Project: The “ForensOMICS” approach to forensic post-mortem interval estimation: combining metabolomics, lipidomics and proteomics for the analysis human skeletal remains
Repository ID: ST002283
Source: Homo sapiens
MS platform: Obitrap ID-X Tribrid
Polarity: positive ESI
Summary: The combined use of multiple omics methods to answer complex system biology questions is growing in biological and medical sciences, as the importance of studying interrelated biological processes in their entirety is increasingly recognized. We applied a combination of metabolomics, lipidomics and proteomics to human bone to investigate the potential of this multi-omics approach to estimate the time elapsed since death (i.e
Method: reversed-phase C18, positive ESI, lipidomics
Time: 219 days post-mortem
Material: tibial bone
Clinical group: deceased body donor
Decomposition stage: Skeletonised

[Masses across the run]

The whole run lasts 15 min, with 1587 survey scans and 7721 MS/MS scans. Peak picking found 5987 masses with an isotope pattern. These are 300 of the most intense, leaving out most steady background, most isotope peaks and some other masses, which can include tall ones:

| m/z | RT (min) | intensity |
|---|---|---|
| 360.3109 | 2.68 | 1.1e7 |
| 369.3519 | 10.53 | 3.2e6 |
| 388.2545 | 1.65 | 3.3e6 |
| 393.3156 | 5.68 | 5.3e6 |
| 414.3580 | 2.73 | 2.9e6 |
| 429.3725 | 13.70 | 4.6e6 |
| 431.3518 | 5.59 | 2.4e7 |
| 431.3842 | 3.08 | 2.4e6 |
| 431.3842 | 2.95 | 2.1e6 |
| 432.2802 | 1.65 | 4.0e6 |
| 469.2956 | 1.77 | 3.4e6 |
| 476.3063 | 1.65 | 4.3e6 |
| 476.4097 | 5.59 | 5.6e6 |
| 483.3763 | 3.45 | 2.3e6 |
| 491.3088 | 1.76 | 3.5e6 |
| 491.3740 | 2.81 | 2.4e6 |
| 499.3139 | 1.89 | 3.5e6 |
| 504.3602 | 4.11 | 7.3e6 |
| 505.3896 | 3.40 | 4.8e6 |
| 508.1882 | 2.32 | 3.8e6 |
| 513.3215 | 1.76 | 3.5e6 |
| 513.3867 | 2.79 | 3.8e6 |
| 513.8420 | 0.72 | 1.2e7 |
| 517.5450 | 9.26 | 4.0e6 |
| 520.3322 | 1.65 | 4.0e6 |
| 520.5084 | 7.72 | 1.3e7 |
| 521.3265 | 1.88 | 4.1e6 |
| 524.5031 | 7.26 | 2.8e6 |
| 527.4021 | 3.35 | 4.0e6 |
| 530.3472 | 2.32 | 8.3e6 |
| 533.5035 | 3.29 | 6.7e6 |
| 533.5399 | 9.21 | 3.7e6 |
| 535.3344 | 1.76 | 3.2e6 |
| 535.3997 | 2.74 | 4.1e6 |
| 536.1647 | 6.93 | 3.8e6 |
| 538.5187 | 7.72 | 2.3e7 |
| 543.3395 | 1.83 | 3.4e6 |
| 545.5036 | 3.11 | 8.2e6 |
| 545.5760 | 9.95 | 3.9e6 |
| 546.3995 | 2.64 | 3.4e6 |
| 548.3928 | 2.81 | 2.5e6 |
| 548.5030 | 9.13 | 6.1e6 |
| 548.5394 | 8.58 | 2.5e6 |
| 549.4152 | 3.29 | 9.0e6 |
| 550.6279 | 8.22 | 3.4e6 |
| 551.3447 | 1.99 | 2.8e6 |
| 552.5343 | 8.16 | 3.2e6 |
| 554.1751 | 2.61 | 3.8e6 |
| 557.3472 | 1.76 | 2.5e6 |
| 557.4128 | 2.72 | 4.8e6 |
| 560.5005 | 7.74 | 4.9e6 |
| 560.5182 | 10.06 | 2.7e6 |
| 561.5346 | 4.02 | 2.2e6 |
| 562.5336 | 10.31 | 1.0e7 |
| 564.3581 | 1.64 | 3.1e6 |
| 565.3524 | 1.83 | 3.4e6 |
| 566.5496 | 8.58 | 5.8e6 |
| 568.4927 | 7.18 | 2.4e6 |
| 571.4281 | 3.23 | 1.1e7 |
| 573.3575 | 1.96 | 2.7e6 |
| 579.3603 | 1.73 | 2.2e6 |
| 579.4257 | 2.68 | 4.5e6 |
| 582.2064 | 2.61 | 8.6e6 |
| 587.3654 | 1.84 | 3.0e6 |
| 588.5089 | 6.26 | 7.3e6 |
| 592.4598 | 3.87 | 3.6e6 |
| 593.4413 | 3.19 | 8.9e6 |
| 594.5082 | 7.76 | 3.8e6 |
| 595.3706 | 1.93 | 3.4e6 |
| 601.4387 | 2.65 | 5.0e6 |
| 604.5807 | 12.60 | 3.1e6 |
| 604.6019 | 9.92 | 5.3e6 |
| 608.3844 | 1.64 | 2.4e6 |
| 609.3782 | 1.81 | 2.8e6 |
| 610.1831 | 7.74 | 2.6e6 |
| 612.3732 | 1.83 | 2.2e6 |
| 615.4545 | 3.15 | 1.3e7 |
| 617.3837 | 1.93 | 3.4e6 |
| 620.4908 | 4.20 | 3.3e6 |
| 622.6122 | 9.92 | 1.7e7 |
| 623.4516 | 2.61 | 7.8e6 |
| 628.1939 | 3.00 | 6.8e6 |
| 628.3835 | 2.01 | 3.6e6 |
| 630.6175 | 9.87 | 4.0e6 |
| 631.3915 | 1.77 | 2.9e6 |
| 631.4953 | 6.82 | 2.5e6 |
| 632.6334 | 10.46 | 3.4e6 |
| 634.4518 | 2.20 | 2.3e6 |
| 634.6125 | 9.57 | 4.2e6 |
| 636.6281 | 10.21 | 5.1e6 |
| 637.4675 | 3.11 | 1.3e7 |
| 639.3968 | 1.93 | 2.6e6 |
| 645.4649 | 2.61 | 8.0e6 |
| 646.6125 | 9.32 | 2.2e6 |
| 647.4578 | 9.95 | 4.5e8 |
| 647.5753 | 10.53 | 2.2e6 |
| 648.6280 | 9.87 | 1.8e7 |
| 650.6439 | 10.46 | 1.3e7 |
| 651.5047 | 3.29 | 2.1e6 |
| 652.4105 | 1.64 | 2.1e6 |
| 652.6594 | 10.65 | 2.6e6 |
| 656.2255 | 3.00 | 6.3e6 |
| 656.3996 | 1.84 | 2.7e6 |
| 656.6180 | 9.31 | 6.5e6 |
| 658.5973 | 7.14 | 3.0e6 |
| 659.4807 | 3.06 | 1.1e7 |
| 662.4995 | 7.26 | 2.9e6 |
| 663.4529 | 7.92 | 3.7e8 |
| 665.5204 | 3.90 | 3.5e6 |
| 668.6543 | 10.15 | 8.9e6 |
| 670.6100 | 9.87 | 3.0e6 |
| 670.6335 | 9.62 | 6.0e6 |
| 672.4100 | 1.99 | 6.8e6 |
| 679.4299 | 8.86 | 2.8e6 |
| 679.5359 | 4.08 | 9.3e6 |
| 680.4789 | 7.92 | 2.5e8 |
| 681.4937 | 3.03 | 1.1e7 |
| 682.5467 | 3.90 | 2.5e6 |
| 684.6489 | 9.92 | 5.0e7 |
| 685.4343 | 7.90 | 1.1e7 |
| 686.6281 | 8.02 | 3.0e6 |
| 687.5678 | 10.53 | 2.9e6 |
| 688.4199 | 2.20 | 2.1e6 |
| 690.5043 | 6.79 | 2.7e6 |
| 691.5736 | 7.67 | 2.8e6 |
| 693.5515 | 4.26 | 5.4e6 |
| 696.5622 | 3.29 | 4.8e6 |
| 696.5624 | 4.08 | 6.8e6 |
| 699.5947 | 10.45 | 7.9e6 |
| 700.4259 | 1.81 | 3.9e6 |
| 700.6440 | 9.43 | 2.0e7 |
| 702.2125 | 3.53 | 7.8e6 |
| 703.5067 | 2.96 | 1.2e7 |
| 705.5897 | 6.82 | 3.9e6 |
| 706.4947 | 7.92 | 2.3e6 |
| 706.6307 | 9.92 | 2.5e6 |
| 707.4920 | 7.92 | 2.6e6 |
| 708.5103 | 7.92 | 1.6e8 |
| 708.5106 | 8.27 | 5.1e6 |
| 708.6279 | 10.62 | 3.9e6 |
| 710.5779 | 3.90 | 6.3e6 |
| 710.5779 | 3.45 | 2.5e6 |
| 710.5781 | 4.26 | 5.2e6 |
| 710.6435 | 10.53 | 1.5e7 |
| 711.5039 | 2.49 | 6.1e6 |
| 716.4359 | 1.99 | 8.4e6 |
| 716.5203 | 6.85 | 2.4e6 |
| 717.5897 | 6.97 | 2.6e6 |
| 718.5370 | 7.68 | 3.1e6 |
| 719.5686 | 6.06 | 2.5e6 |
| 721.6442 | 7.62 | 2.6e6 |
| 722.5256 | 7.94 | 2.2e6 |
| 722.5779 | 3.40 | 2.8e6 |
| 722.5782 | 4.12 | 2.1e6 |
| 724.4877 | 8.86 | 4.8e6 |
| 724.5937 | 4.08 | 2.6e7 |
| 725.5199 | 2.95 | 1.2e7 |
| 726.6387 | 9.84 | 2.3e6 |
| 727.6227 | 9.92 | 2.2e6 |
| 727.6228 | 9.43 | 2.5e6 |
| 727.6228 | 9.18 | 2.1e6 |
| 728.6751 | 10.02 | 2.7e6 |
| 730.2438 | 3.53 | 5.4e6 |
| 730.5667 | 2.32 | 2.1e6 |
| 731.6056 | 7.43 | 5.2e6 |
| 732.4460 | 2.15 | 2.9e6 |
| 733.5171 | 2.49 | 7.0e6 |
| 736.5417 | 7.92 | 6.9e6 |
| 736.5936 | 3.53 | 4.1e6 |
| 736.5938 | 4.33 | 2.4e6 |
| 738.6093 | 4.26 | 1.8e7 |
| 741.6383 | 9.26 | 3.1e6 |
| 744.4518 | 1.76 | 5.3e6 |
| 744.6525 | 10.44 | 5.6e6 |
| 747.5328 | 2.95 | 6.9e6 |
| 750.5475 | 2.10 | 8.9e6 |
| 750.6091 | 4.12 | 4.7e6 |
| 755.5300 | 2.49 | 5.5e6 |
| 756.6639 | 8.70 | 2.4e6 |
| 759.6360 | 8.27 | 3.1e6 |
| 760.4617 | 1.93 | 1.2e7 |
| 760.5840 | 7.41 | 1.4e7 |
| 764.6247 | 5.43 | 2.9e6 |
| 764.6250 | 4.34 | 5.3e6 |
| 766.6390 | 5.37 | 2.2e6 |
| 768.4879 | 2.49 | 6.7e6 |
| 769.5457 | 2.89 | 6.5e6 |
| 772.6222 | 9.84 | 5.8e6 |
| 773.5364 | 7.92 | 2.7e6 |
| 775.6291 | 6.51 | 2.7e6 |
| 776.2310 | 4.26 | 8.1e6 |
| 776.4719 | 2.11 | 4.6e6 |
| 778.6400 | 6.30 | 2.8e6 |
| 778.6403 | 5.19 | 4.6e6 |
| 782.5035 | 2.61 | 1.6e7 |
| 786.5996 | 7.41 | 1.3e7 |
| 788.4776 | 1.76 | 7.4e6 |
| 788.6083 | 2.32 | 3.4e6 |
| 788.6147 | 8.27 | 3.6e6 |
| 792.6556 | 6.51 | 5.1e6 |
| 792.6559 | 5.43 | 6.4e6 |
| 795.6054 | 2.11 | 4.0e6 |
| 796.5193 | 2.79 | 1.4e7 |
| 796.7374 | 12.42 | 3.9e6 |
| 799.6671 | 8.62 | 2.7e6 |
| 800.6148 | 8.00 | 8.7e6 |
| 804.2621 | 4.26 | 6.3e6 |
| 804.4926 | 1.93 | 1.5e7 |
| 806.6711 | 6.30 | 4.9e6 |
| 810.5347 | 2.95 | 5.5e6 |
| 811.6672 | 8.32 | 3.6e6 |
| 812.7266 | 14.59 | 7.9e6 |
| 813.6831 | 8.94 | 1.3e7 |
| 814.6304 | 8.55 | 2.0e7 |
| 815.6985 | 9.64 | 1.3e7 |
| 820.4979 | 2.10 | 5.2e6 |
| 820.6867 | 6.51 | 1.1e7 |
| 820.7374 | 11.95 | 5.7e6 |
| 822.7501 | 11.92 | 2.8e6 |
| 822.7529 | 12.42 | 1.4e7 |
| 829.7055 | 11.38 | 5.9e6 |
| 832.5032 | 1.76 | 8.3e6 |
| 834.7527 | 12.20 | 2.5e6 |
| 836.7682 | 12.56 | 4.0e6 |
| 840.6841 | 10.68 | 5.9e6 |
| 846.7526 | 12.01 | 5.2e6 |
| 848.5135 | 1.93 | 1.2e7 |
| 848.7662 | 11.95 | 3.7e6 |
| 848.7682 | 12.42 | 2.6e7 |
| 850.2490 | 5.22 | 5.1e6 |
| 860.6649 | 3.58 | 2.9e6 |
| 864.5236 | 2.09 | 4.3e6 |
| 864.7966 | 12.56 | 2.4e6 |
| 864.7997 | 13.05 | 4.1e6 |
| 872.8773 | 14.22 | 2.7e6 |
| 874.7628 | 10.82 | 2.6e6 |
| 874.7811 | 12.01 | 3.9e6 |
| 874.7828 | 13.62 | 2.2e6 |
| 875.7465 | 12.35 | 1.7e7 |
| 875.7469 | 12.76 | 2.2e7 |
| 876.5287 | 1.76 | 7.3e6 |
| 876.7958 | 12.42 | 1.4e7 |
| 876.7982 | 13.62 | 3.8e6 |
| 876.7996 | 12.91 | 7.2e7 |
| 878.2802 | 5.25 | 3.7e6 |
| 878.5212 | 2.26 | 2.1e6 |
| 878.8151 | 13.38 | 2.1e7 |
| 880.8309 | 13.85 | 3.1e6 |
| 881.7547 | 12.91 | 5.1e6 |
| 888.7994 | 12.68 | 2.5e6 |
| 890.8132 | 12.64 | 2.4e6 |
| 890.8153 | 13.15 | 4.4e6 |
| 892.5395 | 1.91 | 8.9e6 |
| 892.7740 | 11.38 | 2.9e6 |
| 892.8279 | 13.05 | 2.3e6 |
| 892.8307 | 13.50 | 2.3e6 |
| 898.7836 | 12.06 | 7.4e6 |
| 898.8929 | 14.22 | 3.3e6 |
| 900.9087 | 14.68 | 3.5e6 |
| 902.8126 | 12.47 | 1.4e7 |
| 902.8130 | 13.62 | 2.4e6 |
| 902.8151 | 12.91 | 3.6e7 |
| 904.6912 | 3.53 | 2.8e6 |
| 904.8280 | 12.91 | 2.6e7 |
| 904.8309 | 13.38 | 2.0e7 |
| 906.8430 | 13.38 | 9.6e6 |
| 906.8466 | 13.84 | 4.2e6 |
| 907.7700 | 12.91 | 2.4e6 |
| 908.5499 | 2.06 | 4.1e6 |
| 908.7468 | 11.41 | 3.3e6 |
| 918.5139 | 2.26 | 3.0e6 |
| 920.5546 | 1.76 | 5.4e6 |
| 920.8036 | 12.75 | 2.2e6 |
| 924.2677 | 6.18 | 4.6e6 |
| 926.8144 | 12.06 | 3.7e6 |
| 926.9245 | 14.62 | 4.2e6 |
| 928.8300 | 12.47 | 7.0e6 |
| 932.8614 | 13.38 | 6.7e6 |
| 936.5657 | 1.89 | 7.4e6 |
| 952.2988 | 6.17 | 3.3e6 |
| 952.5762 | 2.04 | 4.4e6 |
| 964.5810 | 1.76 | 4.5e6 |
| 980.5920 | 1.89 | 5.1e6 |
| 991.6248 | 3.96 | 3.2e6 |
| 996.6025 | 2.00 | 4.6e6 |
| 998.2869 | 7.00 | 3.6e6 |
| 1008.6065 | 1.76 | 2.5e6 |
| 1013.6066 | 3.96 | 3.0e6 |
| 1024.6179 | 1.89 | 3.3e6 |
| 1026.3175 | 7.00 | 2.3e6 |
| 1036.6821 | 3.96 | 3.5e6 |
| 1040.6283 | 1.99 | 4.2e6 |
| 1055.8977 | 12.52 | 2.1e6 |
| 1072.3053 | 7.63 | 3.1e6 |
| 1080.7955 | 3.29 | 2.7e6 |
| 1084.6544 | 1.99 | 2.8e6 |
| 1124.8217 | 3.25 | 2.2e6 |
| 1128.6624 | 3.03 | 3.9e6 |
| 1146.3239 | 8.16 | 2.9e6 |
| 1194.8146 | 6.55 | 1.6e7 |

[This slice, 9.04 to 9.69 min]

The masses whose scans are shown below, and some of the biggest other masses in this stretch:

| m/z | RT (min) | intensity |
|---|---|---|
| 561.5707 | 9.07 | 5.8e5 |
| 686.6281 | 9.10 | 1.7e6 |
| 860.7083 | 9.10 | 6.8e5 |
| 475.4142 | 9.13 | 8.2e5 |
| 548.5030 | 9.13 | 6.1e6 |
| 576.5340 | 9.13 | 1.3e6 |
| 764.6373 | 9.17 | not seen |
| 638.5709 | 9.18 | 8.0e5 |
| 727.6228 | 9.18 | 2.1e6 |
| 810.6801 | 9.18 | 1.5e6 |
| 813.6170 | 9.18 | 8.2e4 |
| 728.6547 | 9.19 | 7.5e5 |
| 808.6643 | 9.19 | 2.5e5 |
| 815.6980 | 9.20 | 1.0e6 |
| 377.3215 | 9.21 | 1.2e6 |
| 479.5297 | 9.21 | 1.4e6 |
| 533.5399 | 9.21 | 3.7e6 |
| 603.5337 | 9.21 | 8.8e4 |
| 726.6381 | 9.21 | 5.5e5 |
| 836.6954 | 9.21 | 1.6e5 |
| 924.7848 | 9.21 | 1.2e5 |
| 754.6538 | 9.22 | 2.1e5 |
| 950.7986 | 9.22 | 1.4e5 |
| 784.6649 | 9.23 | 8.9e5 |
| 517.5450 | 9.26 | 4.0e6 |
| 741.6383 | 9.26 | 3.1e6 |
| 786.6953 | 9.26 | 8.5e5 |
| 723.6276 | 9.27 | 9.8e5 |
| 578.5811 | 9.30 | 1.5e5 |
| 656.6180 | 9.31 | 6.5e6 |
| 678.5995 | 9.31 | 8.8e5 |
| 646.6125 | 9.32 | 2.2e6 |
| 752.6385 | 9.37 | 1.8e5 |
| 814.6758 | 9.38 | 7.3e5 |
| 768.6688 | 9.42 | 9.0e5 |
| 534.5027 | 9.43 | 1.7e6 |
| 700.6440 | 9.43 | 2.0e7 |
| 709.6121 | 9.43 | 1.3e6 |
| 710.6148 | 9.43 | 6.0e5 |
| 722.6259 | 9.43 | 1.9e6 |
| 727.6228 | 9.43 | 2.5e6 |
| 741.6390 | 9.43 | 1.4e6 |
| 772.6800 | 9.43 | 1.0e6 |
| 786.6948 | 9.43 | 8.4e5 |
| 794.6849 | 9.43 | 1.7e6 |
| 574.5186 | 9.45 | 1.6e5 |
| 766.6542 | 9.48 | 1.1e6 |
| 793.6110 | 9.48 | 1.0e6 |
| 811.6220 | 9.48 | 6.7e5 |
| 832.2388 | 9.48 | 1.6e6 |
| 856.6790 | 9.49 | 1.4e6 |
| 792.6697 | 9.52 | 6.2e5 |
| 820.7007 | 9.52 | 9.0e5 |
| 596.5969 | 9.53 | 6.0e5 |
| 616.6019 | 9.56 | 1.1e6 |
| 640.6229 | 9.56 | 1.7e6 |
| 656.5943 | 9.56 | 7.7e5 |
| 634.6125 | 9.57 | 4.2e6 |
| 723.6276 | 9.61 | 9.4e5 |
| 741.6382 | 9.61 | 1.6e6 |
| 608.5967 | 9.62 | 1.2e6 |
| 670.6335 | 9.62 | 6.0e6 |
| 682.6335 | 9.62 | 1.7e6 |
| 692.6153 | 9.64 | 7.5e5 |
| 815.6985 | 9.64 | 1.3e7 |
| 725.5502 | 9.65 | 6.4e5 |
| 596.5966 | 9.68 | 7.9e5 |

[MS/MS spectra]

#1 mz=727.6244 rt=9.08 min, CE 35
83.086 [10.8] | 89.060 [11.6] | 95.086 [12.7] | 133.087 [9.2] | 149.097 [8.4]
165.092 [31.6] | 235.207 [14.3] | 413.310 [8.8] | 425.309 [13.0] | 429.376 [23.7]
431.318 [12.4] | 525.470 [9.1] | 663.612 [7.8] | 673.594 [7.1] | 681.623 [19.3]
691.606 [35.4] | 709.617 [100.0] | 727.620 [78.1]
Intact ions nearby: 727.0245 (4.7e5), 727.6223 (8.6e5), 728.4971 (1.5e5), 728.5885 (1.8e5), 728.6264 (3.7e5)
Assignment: Best ion formula, uncertain: C47H83O5+. This scan alone may not settle the call.

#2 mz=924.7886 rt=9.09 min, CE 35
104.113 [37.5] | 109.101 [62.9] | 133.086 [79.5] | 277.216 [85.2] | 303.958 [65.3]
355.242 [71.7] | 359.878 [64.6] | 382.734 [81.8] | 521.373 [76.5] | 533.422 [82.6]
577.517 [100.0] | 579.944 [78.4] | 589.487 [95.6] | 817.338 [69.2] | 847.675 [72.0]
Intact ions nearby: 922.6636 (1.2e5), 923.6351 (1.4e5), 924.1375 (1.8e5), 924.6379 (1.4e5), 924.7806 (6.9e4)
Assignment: Best ion formula, uncertain: C55H106NO9+. This scan alone may not settle the call. The spectrum may be mixed.

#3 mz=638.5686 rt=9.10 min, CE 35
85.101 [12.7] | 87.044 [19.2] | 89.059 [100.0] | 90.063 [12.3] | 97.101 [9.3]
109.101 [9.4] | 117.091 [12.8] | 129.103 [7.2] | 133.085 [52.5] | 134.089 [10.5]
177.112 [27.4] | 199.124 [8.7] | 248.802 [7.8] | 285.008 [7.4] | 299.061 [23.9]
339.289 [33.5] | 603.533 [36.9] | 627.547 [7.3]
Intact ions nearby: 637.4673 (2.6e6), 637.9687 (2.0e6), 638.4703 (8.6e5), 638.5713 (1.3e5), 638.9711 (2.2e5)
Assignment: C39H76NO5+; most likely C39H72O5 as [M+NH4]+. No structure assigned. Confidence 0.82. The spectrum may be mixed.
Assigned peaks:
85.101 C6H13+
87.044 C4H7O2+
97.101 C7H13+
109.101 C8H13+
117.091 C6H13O2+
339.289 C21H39O3+
603.533 C39H71O4+

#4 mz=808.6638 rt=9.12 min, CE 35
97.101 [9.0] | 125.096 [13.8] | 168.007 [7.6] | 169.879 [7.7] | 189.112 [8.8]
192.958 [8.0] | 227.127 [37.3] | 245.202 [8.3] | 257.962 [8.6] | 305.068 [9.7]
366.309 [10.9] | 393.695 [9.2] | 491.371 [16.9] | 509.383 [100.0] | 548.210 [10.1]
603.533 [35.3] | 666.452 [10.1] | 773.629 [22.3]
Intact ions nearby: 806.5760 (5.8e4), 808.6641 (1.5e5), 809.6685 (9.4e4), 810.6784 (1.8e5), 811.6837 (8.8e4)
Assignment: Best ion formula, uncertain: C48H90NO8+.
Assigned peaks:
97.101 C7H13+
125.096 C8H13O+
189.112 C9H17O4+
227.127 C12H19O4+
491.371 C30H51O5+
509.383 C30H53O6+
603.533 C39H71O4+
773.629 C48H85O7+

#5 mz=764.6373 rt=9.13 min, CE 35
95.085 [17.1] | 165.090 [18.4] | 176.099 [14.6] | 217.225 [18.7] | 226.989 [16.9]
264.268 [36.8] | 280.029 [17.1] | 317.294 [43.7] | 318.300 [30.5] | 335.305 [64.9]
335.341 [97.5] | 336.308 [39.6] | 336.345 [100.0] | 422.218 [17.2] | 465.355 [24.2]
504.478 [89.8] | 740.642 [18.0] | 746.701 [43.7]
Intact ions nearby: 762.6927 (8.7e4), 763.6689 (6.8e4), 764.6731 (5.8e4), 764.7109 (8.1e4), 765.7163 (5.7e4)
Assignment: Best ion formula, uncertain: C46H86NO7+. This scan alone may not settle the call. Some main peaks are unassigned, so the spectrum may be mixed.

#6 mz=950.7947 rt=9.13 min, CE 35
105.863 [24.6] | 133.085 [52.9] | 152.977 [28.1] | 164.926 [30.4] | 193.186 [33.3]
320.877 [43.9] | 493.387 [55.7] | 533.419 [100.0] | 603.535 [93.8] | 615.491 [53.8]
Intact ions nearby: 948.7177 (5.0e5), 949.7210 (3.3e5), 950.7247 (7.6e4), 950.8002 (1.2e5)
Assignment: Best ion formula, uncertain: C57H109NO7P+. This scan alone may not settle the call.

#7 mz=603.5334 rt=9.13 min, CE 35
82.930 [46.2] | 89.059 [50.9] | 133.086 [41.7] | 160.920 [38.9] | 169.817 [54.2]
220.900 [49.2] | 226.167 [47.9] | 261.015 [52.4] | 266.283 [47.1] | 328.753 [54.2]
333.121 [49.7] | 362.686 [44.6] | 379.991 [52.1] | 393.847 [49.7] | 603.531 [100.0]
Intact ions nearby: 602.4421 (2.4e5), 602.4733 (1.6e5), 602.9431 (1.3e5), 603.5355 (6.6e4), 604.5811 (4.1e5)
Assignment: Elutes with scan 4, whose fragments include this mass, so it may be a piece broken off in the ion source. From this scan alone: The ion is C39H71O4+. This scan alone may not settle the call. Some main peaks are unassigned, so the spectrum may be mixed. The spectrum may be mixed.

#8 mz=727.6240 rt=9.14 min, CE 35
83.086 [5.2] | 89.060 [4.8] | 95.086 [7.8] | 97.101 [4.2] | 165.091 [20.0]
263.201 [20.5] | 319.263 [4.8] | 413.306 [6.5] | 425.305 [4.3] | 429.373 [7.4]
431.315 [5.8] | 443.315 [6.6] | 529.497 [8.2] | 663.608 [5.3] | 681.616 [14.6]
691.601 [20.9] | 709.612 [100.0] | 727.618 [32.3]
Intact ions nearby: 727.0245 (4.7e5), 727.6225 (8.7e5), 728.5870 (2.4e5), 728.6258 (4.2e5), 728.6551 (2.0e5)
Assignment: Best ion formula, uncertain: C47H83O5+. This scan alone may not settle the call. Confidence 0.73.
Assigned peaks:
83.086 C6H11+
95.086 C7H11+
97.101 C7H13+
165.091 C10H13O2+
263.201 C17H27O2+
319.263 C21H35O2+
429.373 C29H49O2+
431.315 C27H43O4+
443.315 C28H43O4+
529.497 C36H65O2+
681.616 C46H81O3+
691.601 C47H79O3+
709.612 C47H81O4+
727.618 C47H83O5+ (precursor)

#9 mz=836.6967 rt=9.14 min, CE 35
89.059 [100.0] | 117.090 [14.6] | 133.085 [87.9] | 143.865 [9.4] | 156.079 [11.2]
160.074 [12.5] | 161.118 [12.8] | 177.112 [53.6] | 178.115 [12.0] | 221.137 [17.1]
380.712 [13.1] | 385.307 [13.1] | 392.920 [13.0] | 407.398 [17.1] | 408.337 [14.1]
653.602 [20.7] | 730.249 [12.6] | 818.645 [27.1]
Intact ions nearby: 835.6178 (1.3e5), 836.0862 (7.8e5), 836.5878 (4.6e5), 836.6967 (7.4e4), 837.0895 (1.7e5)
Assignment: Best ion formula, uncertain: C50H94NO8+. The spectrum may be mixed.
Assigned peaks:
117.090 C6H13O2+
160.074 C10H10NO+
161.118 C8H17O3+
408.337 C29H44O+•

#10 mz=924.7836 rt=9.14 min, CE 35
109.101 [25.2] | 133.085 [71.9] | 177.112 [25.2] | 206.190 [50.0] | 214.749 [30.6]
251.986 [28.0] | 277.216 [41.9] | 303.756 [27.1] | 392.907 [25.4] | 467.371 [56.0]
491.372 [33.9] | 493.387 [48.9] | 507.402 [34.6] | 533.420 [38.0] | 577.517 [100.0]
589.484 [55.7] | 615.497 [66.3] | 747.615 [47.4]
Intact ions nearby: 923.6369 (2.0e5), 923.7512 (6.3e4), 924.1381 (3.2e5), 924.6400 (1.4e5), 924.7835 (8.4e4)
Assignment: Best ion formula, uncertain: C55H106NO9+. This scan alone may not settle the call. Confidence 0.81. The spectrum may be mixed.
Assigned peaks:
109.101 C8H13+
206.190 C14H24N+
277.216 C18H29O2+
467.371 C28H51O5+
491.372 C30H51O5+
493.387 C30H53O5+
507.402 C31H55O5+
577.517 C37H69O4+

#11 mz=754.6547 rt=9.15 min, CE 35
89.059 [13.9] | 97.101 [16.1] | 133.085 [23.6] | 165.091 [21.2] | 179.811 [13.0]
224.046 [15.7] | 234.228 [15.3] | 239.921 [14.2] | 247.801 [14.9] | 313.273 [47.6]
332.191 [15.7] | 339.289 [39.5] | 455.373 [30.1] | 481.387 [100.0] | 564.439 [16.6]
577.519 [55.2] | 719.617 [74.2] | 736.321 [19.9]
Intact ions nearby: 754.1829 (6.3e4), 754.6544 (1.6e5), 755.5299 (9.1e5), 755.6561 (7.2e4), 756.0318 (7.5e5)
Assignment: Best ion formula, uncertain: C45H88NO7+.
Assigned peaks:
97.101 C7H13+
165.091 C10H13O2+
313.273 C19H37O3+
339.289 C21H39O3+
455.373 C27H51O5+
481.387 C29H53O5+
577.519 C37H69O4+
719.617 C45H83O6+

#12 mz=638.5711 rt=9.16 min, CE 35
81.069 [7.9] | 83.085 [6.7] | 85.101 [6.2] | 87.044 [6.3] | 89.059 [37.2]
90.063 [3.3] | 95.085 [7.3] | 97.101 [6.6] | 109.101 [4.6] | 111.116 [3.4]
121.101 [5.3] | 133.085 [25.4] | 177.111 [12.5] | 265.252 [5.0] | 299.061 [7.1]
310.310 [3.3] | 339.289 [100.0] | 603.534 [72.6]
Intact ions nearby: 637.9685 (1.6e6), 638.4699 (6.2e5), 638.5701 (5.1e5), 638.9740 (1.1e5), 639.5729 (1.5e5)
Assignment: Best ion formula, uncertain: C39H76NO5+.
Assigned peaks:
81.069 C6H9+
83.085 C6H11+
85.101 C6H13+
87.044 C4H7O2+
95.085 C7H11+
97.101 C7H13+
109.101 C8H13+
121.101 C9H13+
265.252 C18H33O+
339.289 C21H39O3+
603.534 C39H71O4+

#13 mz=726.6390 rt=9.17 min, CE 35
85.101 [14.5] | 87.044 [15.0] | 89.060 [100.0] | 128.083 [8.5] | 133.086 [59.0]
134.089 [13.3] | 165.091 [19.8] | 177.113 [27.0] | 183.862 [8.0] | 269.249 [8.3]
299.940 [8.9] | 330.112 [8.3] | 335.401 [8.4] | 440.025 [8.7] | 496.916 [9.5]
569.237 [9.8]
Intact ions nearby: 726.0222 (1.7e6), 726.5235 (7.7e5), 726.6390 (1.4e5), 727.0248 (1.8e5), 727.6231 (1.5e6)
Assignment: Low-mass fragments fit 89.060 C4H9O2+, 87.044 C4H7O2+, 85.101 C6H13+. Commonly read as 89.060 (polyethylene glycol unit), though other structures fit. The spectrum may be mixed.

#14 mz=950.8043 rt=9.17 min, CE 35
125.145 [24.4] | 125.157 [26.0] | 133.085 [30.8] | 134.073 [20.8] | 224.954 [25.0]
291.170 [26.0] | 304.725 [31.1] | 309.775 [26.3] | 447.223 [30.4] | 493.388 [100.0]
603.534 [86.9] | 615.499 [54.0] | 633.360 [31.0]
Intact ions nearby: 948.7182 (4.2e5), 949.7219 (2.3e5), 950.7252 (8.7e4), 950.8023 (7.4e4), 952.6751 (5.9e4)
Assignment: Best ion formula, uncertain: C57H108NO9+. This scan alone may not settle the call. The spectrum may be mixed.

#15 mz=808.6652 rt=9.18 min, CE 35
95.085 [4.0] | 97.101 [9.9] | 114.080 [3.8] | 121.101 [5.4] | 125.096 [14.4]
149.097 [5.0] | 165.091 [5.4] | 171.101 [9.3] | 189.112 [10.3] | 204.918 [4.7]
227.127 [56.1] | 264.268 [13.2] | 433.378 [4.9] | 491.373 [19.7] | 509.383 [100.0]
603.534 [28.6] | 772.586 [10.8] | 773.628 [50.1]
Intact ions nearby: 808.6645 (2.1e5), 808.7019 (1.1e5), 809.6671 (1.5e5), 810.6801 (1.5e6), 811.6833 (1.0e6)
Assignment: Best ion formula, uncertain: C48H90NO8+.
Assigned peaks:
95.085 C7H11+
97.101 C7H13+
121.101 C9H13+
125.096 C8H13O+
149.097 C10H13O+
165.091 C10H13O2+
171.101 C9H15O3+
189.112 C9H17O4+
227.127 C12H19O4+
264.268 C18H34N+
491.373 C30H51O5+
509.383 C30H53O6+
603.534 C39H71O4+
773.628 C48H85O7+

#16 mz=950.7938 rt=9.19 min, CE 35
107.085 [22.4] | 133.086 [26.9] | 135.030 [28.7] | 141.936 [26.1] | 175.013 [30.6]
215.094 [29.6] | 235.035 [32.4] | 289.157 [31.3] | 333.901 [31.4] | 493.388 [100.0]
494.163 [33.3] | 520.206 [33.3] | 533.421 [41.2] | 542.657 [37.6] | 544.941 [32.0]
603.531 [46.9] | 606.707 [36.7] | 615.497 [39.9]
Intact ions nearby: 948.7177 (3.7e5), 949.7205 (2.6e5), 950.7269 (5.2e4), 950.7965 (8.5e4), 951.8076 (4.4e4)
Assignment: Best ion formula, uncertain: C57H109NO7P+. This scan alone may not settle the call.

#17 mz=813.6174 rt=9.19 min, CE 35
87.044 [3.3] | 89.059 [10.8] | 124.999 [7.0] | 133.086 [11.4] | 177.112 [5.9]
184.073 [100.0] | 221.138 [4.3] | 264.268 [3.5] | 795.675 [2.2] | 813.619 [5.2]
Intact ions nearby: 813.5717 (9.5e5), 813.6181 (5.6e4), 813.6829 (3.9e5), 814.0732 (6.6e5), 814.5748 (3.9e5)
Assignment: Low-mass fragments fit 89.059 C4H9O2+. The spectrum may be mixed.

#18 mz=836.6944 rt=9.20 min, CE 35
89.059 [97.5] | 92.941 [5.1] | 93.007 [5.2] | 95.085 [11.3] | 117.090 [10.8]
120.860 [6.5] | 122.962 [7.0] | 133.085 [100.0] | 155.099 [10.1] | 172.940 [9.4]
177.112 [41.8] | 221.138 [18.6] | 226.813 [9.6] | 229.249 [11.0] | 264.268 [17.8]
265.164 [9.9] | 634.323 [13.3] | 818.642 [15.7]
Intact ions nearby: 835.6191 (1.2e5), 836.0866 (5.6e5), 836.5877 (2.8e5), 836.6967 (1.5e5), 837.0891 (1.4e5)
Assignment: Best ion formula, uncertain: C50H94NO8+. The spectrum may be mixed.
Assigned peaks:
95.085 C7H11+
117.090 C6H13O2+
264.268 C18H34N+
265.164 C12H25O6+

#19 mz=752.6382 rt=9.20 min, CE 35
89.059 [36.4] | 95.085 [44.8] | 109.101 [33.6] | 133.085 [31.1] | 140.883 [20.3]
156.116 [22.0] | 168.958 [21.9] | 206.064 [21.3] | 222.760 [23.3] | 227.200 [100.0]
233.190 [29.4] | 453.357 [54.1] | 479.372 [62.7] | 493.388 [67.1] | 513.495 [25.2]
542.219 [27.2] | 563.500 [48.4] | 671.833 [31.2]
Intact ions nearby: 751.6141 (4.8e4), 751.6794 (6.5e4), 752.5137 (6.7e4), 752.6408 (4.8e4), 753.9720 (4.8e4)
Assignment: Best ion formula, uncertain: C45H86NO7+. Confidence 0.55. The spectrum may be mixed.
Assigned peaks:
95.085 C7H11+
109.101 C8H13+
227.200 C14H27O2+
233.190 C16H25O+
453.357 C27H49O5+
479.372 C29H51O5+
493.388 C30H53O5+
563.500 C36H67O4+

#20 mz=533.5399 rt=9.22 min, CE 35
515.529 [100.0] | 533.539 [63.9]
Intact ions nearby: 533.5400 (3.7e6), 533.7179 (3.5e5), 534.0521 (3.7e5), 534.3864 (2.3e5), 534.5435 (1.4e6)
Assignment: The ion is C35H69N2O+. Confidence 0.99. Class: Fatty Acyls.
Assigned peaks:
515.529 C35H67N2+
533.539 C35H69N2O+ (precursor)

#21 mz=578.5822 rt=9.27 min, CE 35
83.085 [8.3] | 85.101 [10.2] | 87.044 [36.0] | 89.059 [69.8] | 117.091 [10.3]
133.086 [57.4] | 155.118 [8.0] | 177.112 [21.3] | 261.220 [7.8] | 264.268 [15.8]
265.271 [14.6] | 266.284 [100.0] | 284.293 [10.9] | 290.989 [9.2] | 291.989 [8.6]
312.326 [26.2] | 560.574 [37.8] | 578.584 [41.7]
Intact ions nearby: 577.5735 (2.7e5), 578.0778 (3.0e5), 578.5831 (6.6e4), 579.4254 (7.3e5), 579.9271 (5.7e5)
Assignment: Low-mass fragments fit 155.118 C8H15N2O+, 117.091 C6H13O2+, 89.059 C4H9O2+, 87.044 C4H7O2+, 85.101 C6H13+, 83.085 C6H11+. Commonly read as 89.059 (polyethylene glycol unit), though other structures fit. The spectrum may be mixed.

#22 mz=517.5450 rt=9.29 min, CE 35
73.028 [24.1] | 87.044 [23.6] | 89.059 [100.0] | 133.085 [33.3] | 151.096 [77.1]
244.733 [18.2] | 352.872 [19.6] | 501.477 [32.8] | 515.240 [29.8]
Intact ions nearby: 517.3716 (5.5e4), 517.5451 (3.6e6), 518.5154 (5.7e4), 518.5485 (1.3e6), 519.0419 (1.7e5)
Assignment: Low-mass fragments fit 151.096 C6H15O4+, 89.059 C4H9O2+, 87.044 C4H7O2+, 73.028 C3H5O2+. Commonly read as 89.059 (polyethylene glycol unit), though other structures fit.

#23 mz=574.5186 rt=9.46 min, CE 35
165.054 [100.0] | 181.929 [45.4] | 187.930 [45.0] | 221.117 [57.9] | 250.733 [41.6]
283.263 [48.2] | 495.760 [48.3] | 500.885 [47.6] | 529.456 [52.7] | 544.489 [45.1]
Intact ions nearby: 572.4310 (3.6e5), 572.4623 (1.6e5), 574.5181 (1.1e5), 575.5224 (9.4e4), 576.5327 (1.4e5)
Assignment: The ion is C37H68NO3+. This scan alone may not settle the call.

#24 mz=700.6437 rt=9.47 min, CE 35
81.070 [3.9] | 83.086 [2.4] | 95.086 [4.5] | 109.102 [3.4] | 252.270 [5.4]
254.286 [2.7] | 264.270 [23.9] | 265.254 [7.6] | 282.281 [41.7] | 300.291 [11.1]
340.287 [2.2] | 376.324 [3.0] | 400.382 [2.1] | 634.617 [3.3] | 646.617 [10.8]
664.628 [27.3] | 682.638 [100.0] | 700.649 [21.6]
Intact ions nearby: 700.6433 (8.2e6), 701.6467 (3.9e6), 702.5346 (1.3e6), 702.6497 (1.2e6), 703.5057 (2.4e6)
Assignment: Best ion formula, uncertain: C42H86NO6+. Another ion of the same compound would help confirm this.

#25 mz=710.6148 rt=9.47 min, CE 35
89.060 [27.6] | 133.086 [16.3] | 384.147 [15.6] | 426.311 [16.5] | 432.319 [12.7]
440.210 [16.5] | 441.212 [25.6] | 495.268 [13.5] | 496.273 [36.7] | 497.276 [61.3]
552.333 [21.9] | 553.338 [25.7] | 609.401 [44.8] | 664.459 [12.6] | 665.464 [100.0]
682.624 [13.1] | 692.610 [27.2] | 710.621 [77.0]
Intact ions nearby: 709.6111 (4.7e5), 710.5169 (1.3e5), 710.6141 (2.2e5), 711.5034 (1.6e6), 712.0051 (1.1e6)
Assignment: Low-mass fragments fit 89.060 C4H9O2+. Commonly read as 89.060 (polyethylene glycol unit), though other structures fit.

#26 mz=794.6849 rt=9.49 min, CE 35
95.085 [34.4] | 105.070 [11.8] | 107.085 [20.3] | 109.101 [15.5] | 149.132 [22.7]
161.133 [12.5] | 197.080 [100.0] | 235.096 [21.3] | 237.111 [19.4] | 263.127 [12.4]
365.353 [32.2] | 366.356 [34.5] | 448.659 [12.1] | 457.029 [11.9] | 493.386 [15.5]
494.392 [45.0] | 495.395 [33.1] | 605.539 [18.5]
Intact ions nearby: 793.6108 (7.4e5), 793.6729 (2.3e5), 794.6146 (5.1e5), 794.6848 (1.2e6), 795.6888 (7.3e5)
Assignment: Best ion formula, uncertain: C48H92NO7+.
Assigned peaks:
95.085 C7H11+
105.070 C8H9+
107.085 C8H11+
109.101 C8H13+
149.132 C11H17+
161.133 C12H17+
197.080 C10H13O4+
235.096 C13H15O4+
237.111 C13H17O4+
263.127 C15H19O4+
493.386 C30H53O5+

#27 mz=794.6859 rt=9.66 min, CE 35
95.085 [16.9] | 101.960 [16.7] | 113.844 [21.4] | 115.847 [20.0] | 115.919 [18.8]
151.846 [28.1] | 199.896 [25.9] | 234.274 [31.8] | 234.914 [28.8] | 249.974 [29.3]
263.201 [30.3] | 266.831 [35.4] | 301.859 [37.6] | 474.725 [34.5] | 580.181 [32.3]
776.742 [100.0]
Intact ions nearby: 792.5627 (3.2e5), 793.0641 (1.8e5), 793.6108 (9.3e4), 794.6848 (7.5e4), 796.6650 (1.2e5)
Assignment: Best ion formula, uncertain: C48H92NO7+. This scan alone may not settle the call. Some main peaks are unassigned, so the spectrum may be mixed.

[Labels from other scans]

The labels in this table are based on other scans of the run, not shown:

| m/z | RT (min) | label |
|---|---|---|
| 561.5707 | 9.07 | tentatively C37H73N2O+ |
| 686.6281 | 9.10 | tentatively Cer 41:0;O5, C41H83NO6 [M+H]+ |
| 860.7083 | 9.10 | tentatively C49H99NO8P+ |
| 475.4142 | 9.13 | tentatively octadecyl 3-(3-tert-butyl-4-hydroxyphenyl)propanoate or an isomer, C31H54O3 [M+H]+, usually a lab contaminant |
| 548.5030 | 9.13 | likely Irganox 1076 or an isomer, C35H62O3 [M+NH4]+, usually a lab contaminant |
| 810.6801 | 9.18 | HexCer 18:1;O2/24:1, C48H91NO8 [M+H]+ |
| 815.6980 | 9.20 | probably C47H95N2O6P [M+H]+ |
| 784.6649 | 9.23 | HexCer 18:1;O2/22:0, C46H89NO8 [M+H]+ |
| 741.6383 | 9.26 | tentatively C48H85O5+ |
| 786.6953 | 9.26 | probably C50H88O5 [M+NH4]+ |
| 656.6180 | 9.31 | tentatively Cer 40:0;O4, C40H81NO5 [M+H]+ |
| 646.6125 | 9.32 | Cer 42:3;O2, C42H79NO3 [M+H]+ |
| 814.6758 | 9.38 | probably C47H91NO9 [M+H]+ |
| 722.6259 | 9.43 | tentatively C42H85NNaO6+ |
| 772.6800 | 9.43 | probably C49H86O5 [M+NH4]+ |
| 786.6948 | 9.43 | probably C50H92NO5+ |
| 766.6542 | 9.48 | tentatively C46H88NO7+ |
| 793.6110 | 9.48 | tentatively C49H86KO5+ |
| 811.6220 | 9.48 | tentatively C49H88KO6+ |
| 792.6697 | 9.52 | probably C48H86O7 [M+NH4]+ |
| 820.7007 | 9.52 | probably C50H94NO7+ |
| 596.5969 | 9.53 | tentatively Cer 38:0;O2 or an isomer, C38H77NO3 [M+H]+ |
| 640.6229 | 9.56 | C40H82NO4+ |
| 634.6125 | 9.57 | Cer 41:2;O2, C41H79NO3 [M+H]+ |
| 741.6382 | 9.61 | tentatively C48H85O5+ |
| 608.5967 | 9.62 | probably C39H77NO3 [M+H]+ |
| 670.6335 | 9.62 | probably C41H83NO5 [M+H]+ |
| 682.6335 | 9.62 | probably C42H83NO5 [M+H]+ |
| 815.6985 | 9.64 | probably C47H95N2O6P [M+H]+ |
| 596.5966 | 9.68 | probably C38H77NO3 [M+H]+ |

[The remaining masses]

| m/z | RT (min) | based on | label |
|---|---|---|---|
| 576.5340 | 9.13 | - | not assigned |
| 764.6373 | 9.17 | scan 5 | tentatively C46H86NO7+ (the spectrum may be mixed) (not in the survey scan, so doubtful) |
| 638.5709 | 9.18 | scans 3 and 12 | probably C39H72O5 [M+NH4]+ (the spectrum may be mixed) |
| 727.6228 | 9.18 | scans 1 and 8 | tentatively C47H83O5+ |
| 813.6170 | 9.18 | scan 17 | not assigned |
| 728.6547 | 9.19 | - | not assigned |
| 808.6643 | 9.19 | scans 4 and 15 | tentatively C48H90NO8+ |
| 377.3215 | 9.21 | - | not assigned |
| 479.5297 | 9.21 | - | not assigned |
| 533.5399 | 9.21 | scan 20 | C35H69N2O+ |
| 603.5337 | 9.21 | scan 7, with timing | C39H71O4+, probably an in-source fragment of the molecule that gives 808.6643 (tentatively C48H90NO8+) |
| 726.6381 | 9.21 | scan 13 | not assigned |
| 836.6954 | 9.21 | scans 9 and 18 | tentatively C50H94NO8+ (the spectrum may be mixed) |
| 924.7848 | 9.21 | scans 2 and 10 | tentatively C55H106NO9+ (the spectrum may be mixed) |
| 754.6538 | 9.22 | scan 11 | tentatively C45H88NO7+ |
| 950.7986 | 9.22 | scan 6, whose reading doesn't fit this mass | not assigned |
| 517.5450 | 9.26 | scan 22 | not assigned |
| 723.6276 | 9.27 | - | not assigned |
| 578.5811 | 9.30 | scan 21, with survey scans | probably an isotope peak of 576.5705 |
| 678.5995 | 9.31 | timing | probably [M+Na]+ of the molecule that gives 656.6180 (tentatively Cer 40:0;O4) |
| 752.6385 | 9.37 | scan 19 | tentatively C45H86NO7+ (the spectrum may be mixed) |
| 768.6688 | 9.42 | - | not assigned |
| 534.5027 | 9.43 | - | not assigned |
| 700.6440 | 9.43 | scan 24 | tentatively C42H86NO6+ |
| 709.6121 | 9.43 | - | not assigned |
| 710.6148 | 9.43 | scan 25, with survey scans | probably an isotope peak of 709.6121 |
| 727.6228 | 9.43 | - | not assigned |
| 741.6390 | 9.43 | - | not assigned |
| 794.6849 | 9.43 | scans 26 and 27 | tentatively C48H92NO7+ |
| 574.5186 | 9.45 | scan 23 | probably C37H68NO3+ |
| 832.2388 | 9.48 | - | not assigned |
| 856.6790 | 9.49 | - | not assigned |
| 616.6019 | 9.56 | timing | probably [M+H-H2O]+ of the molecule that gives 634.6125 (Cer 41:2;O2) |
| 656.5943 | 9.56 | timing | probably [M+Na]+ of the molecule that gives 634.6125 (Cer 41:2;O2) |
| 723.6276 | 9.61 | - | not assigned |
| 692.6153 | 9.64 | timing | probably [M+Na]+ of the molecule that gives 670.6335 (C41H83NO5) |
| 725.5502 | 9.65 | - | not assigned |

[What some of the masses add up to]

- At 9.31 min, 2 masses probably come from one molecule, tentatively Cer 40:0;O4 (C40H81NO5): 656.6180 [M+H]+ and 678.5995 [M+Na]+.
- At 9.57 min, 3 masses probably come from one molecule, Cer 41:2;O2 (C41H79NO3): 634.6125 [M+H]+, 656.5943 [M+Na]+ and 616.6019 [M+H-H2O]+.
- At 9.62 min, 2 masses probably come from one molecule, C41H83NO5: 670.6335 [M+H]+ and 692.6153 [M+Na]+.